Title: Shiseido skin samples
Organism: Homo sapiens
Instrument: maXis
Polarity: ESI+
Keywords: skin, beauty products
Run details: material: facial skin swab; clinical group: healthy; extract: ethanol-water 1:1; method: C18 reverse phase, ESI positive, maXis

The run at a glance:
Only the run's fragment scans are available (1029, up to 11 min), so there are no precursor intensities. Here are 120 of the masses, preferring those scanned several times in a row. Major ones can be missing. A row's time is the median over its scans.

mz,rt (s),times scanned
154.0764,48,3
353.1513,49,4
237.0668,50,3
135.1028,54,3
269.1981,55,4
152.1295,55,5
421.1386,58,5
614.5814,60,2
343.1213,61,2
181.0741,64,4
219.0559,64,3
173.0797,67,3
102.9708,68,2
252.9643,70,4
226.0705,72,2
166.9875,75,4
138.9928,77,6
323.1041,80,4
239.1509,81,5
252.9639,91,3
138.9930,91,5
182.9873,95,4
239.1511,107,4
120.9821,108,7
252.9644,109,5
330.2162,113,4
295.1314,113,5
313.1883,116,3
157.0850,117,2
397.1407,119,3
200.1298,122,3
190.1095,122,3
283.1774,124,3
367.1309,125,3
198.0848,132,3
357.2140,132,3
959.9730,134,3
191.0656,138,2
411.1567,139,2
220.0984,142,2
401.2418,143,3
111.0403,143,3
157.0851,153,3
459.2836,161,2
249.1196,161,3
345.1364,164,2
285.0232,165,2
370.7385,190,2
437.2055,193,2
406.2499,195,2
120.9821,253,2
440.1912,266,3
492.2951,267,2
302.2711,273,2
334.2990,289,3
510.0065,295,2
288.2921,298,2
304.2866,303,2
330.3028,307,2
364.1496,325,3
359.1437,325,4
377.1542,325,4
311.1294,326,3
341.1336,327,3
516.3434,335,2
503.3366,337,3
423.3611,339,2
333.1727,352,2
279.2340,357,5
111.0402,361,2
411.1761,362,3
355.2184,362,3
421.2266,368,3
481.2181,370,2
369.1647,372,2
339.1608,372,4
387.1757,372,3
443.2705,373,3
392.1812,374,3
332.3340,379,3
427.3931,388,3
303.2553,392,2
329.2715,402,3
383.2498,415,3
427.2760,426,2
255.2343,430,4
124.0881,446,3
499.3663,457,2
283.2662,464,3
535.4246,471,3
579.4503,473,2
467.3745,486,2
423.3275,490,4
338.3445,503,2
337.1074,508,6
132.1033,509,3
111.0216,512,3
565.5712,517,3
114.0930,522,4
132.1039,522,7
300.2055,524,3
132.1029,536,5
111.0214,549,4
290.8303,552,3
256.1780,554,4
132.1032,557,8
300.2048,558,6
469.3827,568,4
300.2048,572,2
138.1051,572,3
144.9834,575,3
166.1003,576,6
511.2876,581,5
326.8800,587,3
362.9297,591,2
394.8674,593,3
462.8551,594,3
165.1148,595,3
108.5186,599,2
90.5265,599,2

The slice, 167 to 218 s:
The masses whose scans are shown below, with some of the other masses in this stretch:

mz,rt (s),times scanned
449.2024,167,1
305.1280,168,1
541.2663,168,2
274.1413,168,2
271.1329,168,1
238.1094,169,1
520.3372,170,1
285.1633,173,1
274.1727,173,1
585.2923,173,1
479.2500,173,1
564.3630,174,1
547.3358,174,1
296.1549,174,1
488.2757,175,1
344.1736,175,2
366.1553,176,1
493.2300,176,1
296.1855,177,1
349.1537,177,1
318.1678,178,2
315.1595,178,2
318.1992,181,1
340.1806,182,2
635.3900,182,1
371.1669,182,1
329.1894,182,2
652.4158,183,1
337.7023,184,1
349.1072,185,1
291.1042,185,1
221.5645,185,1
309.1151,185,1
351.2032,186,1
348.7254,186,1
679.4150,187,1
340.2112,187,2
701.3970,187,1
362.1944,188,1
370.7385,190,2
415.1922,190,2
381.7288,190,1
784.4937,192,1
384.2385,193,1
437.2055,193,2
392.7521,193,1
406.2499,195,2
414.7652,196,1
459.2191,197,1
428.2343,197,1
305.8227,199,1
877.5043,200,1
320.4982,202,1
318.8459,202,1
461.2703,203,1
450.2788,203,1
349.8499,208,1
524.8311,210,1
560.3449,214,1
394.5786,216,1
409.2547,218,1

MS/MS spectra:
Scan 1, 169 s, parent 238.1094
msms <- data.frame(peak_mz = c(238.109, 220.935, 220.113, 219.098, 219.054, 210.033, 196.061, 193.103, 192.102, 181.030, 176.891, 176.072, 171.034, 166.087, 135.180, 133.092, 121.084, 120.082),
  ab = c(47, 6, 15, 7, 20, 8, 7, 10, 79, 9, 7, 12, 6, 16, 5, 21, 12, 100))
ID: Tentatively N-lactoyl-phenylalanine, CC(O)C(=O)NC(Cc1ccccc1)C(=O)O (C12H15NO4, [M+H]+). This scan alone may not settle the call.
Structure candidates for C12H15NO4 [M+H]+, most likely first:
N-lactoyl-phenylalanine, CC(O)C(=O)NC(Cc1ccccc1)C(=O)O, p=56%
3-hydroxypropionyl phenylalanine, O=C(CCO)NC(Cc1ccccc1)C(=O)O, p=6%
other, p=38%
Fragment ions:
m/z 238.109 C12H16NO4+ precursor
m/z 196.061 C9H10NO4+ loss of C3H6
m/z 192.102 C11H14NO2+ loss of CH2O2
m/z 176.072 C10H10NO2+ loss of C2H6O2
m/z 166.087 C9H12NO2+ loss of C3H4O2
m/z 120.082 C8H10N+ loss of C4H6O4

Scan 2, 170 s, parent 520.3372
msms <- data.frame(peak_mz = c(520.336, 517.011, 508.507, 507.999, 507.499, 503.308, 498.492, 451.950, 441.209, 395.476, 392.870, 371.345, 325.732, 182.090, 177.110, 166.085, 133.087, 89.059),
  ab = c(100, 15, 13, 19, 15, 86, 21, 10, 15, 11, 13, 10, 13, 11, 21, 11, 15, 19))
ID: Best ion formula, uncertain: C22H50NO12+. This scan alone may not settle the call.

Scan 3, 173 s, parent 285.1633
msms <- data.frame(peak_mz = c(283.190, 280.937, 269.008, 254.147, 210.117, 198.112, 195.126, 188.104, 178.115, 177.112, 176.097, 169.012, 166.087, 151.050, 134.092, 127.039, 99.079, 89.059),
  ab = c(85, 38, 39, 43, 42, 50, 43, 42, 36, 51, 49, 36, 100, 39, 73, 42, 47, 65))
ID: Best ion formula, uncertain: C17H21N2O2+. This scan alone may not settle the call. Some main peaks are unassigned, so the spectrum may be mixed.

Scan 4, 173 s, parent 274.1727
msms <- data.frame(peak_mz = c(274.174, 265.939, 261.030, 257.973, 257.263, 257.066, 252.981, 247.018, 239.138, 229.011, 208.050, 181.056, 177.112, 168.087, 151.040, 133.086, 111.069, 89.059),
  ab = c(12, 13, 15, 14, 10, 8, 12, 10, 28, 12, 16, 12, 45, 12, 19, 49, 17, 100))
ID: Losses from the precursor: H2O + NH3 to 239.138. Fragments with one fitting formula: 89.059 C4H9O2+. Often a marker: 89.059 (polyethylene glycol unit); isomers are possible.

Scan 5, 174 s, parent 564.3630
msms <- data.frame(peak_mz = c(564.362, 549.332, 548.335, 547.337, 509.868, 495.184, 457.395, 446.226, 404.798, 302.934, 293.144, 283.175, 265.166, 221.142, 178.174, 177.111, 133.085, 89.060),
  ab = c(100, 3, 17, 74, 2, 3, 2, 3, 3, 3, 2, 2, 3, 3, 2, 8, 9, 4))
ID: [M+NH4]+ of C24H50O13, probably dodecaethylene glycol, OCCOCCOCCOCCOCCOCCOCCOCCOCCOCCOCCOCCO. Likely class: Organooxygen compounds.
Structure candidates for C24H50O13 [M+NH4]+, most likely first:
dodecaethylene glycol, OCCOCCOCCOCCOCCOCCOCCOCCOCCOCCOCCOCCO, p=77%
other, p=23%
Fragment ions:
m/z 564.362 C24H54NO13+ precursor
m/z 547.337 C24H51O13+ loss of NH3
m/z 177.111 C8H17O4+ (*CCOCCOCCOCCO)
m/z 133.085 C6H13O3+ (*CCOCCOCCO)
m/z 89.060 C4H9O2+ (*CCOCCO)

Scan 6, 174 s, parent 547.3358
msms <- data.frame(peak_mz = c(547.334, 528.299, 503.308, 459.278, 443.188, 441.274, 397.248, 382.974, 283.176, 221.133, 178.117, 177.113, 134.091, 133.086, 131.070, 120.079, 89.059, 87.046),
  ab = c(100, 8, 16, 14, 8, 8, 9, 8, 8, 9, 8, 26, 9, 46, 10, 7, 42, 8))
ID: Appears at about the same time as scan 5, and the two masses fit one molecule, C24H50O13, as [M+NH4]+ there and [M+H]+ here. Going by this scan only: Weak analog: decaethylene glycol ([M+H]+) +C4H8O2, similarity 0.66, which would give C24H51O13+. Fragments with one fitting formula: 89.059 C4H9O2+, 87.046 C4H7O2+. Often a marker: 89.059 (polyethylene glycol unit); isomers are possible.

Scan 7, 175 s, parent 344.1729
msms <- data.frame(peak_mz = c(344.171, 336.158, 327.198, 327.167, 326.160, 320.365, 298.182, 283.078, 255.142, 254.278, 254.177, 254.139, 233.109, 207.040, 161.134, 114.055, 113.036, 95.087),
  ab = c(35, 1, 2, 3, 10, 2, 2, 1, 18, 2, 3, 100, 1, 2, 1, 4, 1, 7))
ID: Formula candidates: C15H27N3O4P+, score 0.43. Losses from the precursor: H2O to 326.160. Fragments with one fitting formula: 95.087 C7H11+.

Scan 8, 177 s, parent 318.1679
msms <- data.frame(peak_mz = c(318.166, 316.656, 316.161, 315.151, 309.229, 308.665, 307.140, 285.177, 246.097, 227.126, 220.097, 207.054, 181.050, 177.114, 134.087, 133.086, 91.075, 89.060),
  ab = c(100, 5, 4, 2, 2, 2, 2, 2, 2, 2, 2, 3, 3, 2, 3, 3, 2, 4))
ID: Best ion formula, uncertain: C16H25NNaO4+. Another ion of the same compound would help confirm this.

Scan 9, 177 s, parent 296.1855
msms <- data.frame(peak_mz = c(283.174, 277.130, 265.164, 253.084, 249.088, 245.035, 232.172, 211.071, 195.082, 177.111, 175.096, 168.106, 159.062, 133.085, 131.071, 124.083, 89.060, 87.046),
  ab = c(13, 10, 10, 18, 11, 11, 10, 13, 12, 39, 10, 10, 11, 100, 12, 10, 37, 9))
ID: Best ion formula, uncertain: C16H26NO4+.
Fragment ions:
m/z 232.172 C15H22NO+ loss of CH2O2 + H2O
m/z 175.096 C8H15O4+ loss of C8H11N
m/z 131.071 C6H11O3+ loss of C10H15NO
m/z 87.046 C4H7O2+

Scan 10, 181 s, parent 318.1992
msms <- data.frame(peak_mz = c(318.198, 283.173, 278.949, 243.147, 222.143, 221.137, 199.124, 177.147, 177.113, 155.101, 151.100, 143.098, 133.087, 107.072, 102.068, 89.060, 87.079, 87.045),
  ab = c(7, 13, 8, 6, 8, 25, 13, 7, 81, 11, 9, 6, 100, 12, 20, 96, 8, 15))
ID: Fragments with one fitting formula: 89.060 C4H9O2+, 87.045 C4H7O2+. Often a marker: 89.060 (polyethylene glycol unit); isomers are possible.

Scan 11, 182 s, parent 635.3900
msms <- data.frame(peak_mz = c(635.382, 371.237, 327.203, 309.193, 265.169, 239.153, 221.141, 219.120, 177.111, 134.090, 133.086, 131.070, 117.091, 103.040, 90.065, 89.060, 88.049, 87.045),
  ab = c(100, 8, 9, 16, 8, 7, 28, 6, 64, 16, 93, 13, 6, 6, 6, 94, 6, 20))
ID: Tentatively HO-PEG14-OH, OCCOCCOCCOCCOCCOCCOCCOCCOCCOCCOCCOCCOCCOCCO (C28H58O15, [M+H]+). Likely class: Organooxygen compounds.
Structure candidates for C28H58O15 [M+H]+, most likely first:
HO-PEG14-OH, OCCOCCOCCOCCOCCOCCOCCOCCOCCOCCOCCOCCOCCOCCO, p=66%
other, p=34%
Fragment ions:
m/z 635.382 C28H59O15+ precursor
m/z 327.203 C14H31O8+
m/z 309.193 C14H29O7+
m/z 221.141 C10H21O5+
m/z 219.120 C10H19O5+
m/z 177.111 C8H17O4+
m/z 133.086 C6H13O3+
m/z 131.070 C6H11O3+
m/z 117.091 C6H13O2+
m/z 103.040 C4H7O3+
m/z 89.060 C4H9O2+
m/z 87.045 C4H7O2+

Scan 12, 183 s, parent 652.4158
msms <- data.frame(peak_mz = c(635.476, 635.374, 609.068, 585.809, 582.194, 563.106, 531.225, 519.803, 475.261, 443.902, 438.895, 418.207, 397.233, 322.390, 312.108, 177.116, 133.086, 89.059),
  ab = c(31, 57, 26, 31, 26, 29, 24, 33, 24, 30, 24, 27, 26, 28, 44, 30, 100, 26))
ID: Elutes with scan 11, and the two masses fit one molecule, C28H58O15, as [M+H]+ there and [M+NH4]+ here. So this ion is probably C28H62NO15+.

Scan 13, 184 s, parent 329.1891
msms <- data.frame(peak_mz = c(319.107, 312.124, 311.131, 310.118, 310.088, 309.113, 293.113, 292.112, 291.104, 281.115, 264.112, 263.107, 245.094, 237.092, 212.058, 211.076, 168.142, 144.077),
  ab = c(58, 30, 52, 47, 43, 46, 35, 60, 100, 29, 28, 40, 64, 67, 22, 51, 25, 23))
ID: Best ion formula, uncertain: C19H25N2O3+. This scan alone may not settle the call. Some main peaks are unassigned, so the spectrum may be mixed.

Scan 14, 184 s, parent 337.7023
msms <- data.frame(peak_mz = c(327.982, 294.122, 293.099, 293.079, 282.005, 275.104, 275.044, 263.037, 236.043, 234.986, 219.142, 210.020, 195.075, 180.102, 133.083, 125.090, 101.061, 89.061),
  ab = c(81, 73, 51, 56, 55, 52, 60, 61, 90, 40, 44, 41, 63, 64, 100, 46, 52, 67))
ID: Fragments with one fitting formula: 101.061 C5H9O2+, 89.061 C4H9O2+. Often a marker: 89.061 (polyethylene glycol unit); isomers are possible.

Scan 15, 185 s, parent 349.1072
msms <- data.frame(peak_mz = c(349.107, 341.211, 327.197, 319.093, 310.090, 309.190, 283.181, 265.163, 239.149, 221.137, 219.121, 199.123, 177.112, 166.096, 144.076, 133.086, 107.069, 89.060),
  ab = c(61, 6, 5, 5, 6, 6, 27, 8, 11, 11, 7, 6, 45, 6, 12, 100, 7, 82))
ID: Best ion formula, uncertain: C19H18NaO5+. Another ion of the same compound would help confirm this.

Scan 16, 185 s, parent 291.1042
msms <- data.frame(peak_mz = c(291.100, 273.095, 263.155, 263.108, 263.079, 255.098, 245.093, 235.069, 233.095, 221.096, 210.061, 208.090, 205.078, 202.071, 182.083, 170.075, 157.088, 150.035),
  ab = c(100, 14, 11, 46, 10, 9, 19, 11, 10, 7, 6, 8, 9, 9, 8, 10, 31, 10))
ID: Losses from the precursor: H2O to 273.095, CO to 263.108.

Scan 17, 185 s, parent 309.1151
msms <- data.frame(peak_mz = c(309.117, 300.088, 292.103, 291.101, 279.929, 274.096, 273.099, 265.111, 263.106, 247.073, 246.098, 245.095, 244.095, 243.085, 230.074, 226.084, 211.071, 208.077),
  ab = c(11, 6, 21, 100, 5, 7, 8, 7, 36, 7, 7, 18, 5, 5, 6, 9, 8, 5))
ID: Best ion formula, uncertain: C19H17O4+.
Fragment ions:
m/z 291.101 C19H15O3+ loss of H2O
m/z 263.106 C18H15O2+ loss of CH2O2
m/z 247.073 C17H11O2+ loss of C2H6O2
m/z 245.095 C18H13O+ loss of CH2O2 + H2O

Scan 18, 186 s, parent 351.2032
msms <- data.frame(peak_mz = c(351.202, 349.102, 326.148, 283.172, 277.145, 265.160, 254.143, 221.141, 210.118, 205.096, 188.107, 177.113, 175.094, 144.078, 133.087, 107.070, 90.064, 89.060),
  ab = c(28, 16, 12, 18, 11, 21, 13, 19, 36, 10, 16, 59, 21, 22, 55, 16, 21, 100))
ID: Fragments with one fitting formula: 89.060 C4H9O2+. Often a marker: 89.060 (polyethylene glycol unit); isomers are possible.

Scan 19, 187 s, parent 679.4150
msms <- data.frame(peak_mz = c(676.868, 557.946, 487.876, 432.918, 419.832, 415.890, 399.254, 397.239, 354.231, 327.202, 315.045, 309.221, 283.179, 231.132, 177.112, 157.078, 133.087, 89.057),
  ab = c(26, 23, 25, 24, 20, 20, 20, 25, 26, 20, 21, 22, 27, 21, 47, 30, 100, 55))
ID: [M+H]+ of C30H62O16, probably HO-PEG15-OH, OCCOCCOCCOCCOCCOCCOCCOCCOCCOCCOCCOCCOCCOCCOCCO.

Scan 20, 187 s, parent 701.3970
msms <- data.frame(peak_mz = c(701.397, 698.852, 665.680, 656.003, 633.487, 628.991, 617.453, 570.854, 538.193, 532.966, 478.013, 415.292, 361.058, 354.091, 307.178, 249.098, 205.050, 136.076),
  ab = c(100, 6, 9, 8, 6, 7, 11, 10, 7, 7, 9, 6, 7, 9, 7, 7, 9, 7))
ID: Appears at about the same time as scan 19, and the two masses fit one molecule, C30H62O16, as [M+H]+ there and [M+Na]+ here. That would make the ion C30H62NaO16+.

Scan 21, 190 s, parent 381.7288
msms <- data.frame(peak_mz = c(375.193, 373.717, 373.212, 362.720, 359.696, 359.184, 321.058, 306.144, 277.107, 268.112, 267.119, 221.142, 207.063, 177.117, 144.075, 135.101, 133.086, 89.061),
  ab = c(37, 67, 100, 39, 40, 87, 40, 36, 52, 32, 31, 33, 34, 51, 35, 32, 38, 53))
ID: Fragments with one fitting formula: 135.101 C6H15O3+, 89.061 C4H9O2+. Often a marker: 89.061 (polyethylene glycol unit); isomers are possible.

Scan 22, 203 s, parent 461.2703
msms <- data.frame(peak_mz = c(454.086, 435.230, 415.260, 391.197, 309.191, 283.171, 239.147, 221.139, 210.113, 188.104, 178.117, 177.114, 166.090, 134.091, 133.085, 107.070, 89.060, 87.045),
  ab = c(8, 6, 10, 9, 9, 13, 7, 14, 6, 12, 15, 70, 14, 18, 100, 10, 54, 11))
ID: Fragments with one fitting formula: 89.060 C4H9O2+, 87.045 C4H7O2+. Often a marker: 89.060 (polyethylene glycol unit); isomers are possible.

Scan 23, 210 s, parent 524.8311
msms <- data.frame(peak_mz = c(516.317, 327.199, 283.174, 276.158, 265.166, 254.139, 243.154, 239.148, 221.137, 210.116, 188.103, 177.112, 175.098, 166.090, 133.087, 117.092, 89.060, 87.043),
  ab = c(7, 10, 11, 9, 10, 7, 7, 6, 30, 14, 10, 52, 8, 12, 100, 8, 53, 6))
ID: Fragments with one fitting formula: 89.060 C4H9O2+, 87.043 C4H7O2+. Often a marker: 89.060 (polyethylene glycol unit); isomers are possible.

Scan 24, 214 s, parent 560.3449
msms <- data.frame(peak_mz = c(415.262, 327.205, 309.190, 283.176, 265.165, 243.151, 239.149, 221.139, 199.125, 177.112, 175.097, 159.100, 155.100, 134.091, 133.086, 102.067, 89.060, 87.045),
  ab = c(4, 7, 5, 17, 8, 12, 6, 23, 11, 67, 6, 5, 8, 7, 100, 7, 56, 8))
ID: Best ion formula, uncertain: C34H46N3O4+. Another ion of the same compound would help confirm this.
Fragment ions:
m/z 327.205 C20H27N2O2+
m/z 243.151 C15H19N2O+
m/z 199.125 C13H15N2+
m/z 175.097 C8H15O4+
m/z 102.067 C3H8N3O+
m/z 87.045 C4H7O2+

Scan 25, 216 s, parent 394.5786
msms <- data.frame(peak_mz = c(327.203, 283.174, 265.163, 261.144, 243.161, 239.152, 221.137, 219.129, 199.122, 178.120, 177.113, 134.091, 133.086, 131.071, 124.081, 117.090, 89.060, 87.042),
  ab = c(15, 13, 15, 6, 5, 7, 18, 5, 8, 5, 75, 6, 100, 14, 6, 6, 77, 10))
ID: Fragments with one fitting formula: 89.060 C4H9O2+, 87.042 C4H7O2+. Often a marker: 89.060 (polyethylene glycol unit); isomers are possible.

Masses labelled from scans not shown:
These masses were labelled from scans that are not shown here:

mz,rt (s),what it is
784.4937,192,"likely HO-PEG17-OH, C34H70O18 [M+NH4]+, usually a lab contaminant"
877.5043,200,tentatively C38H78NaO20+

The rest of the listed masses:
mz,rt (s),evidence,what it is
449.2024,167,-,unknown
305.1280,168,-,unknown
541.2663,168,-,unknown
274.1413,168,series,"likely a PEG-type polymer or detergent, in a series with steps of C2H4O"
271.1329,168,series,"likely a PEG-type polymer or detergent, in a series with steps of C2H4O"
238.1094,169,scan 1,"tentatively N-lactoyl-phenylalanine, C12H15NO4 [M+H]+"
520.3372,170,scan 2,tentatively C22H50NO12+
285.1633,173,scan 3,tentatively C17H21N2O2+ (the spectrum may be mixed)
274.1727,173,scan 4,unknown
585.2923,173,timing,"probably [M+K]+ of the molecule that gives 564.3630 (likely dodecaethylene glycol), usually a lab contaminant"
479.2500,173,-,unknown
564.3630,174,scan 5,"likely dodecaethylene glycol, C24H50O13 [M+NH4]+, usually a lab contaminant"
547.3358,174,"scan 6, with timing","probably [M+H]+ of the molecule that gives 564.3630 (likely dodecaethylene glycol), usually a lab contaminant"
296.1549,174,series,"likely a PEG-type polymer or detergent, in a series with steps of C2H4O"
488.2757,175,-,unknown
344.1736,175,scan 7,unknown
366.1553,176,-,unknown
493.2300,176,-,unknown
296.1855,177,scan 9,tentatively C16H26NO4+
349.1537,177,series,"likely a PEG-type polymer or detergent, in a series with steps of C2H4O"
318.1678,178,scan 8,"tentatively C16H25NNaO4+, in a PEG-type series, so probably a contaminant"
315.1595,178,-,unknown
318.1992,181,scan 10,unknown
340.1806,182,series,"likely a PEG-type polymer or detergent, in a series with steps of C2H4O"
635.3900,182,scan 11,"tentatively HO-PEG14-OH, C28H58O15 [M+H]+, usually a lab contaminant"
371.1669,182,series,"likely a PEG-type polymer or detergent, in a series with steps of C2H4O"
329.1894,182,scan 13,tentatively C19H25N2O3+ (the spectrum may be mixed)
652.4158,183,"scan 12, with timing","probably [M+NH4]+ of the molecule that gives 635.3900 (tentatively HO-PEG14-OH), usually a lab contaminant"
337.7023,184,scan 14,unknown
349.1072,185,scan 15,tentatively C19H18NaO5+
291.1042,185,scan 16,unknown
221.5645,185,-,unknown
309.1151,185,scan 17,tentatively C19H17O4+
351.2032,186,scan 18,unknown
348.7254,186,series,"likely a PEG-type polymer or detergent, in a series with steps of C2H4O"
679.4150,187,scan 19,"likely HO-PEG15-OH, C30H62O16 [M+H]+, usually a lab contaminant"
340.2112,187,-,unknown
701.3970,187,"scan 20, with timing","probably [M+Na]+ of the molecule that gives 679.4150 (likely HO-PEG15-OH), usually a lab contaminant"
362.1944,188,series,"likely a PEG-type polymer or detergent, in a series with steps of C2H4O"
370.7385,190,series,"likely a PEG-type polymer or detergent, in a series with steps of C2H4O"
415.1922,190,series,"likely a PEG-type polymer or detergent, in a series with steps of C2H4O"
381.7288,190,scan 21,unknown
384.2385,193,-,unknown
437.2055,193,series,"likely a PEG-type polymer or detergent, in a series with steps of C2H4O"
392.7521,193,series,"likely a PEG-type polymer or detergent, in a series with steps of C2H4O"
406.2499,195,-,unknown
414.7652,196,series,"likely a PEG-type polymer or detergent, in a series with steps of C2H4O"
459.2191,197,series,"likely a PEG-type polymer or detergent, in a series with steps of C2H4O"
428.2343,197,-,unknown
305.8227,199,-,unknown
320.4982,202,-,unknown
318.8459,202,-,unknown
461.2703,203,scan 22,unknown
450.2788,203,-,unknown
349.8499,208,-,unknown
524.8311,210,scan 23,unknown
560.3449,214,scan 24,tentatively C34H46N3O4+
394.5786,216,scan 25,unknown
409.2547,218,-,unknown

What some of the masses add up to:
- At 174 s, 3 masses probably come from one molecule, likely dodecaethylene glycol (C24H50O13), usually a lab contaminant: 564.3630 [M+NH4]+, 547.3358 [M+H]+ and 585.2923 [M+K]+.
- At 182 s, 2 masses probably come from one molecule, tentatively HO-PEG14-OH (C28H58O15), usually a lab contaminant: 635.3900 [M+H]+ and 652.4158 [M+NH4]+.
- At 187 s, 2 masses probably come from one molecule, likely HO-PEG15-OH (C30H62O16), usually a lab contaminant: 679.4150 [M+H]+ and 701.3970 [M+Na]+.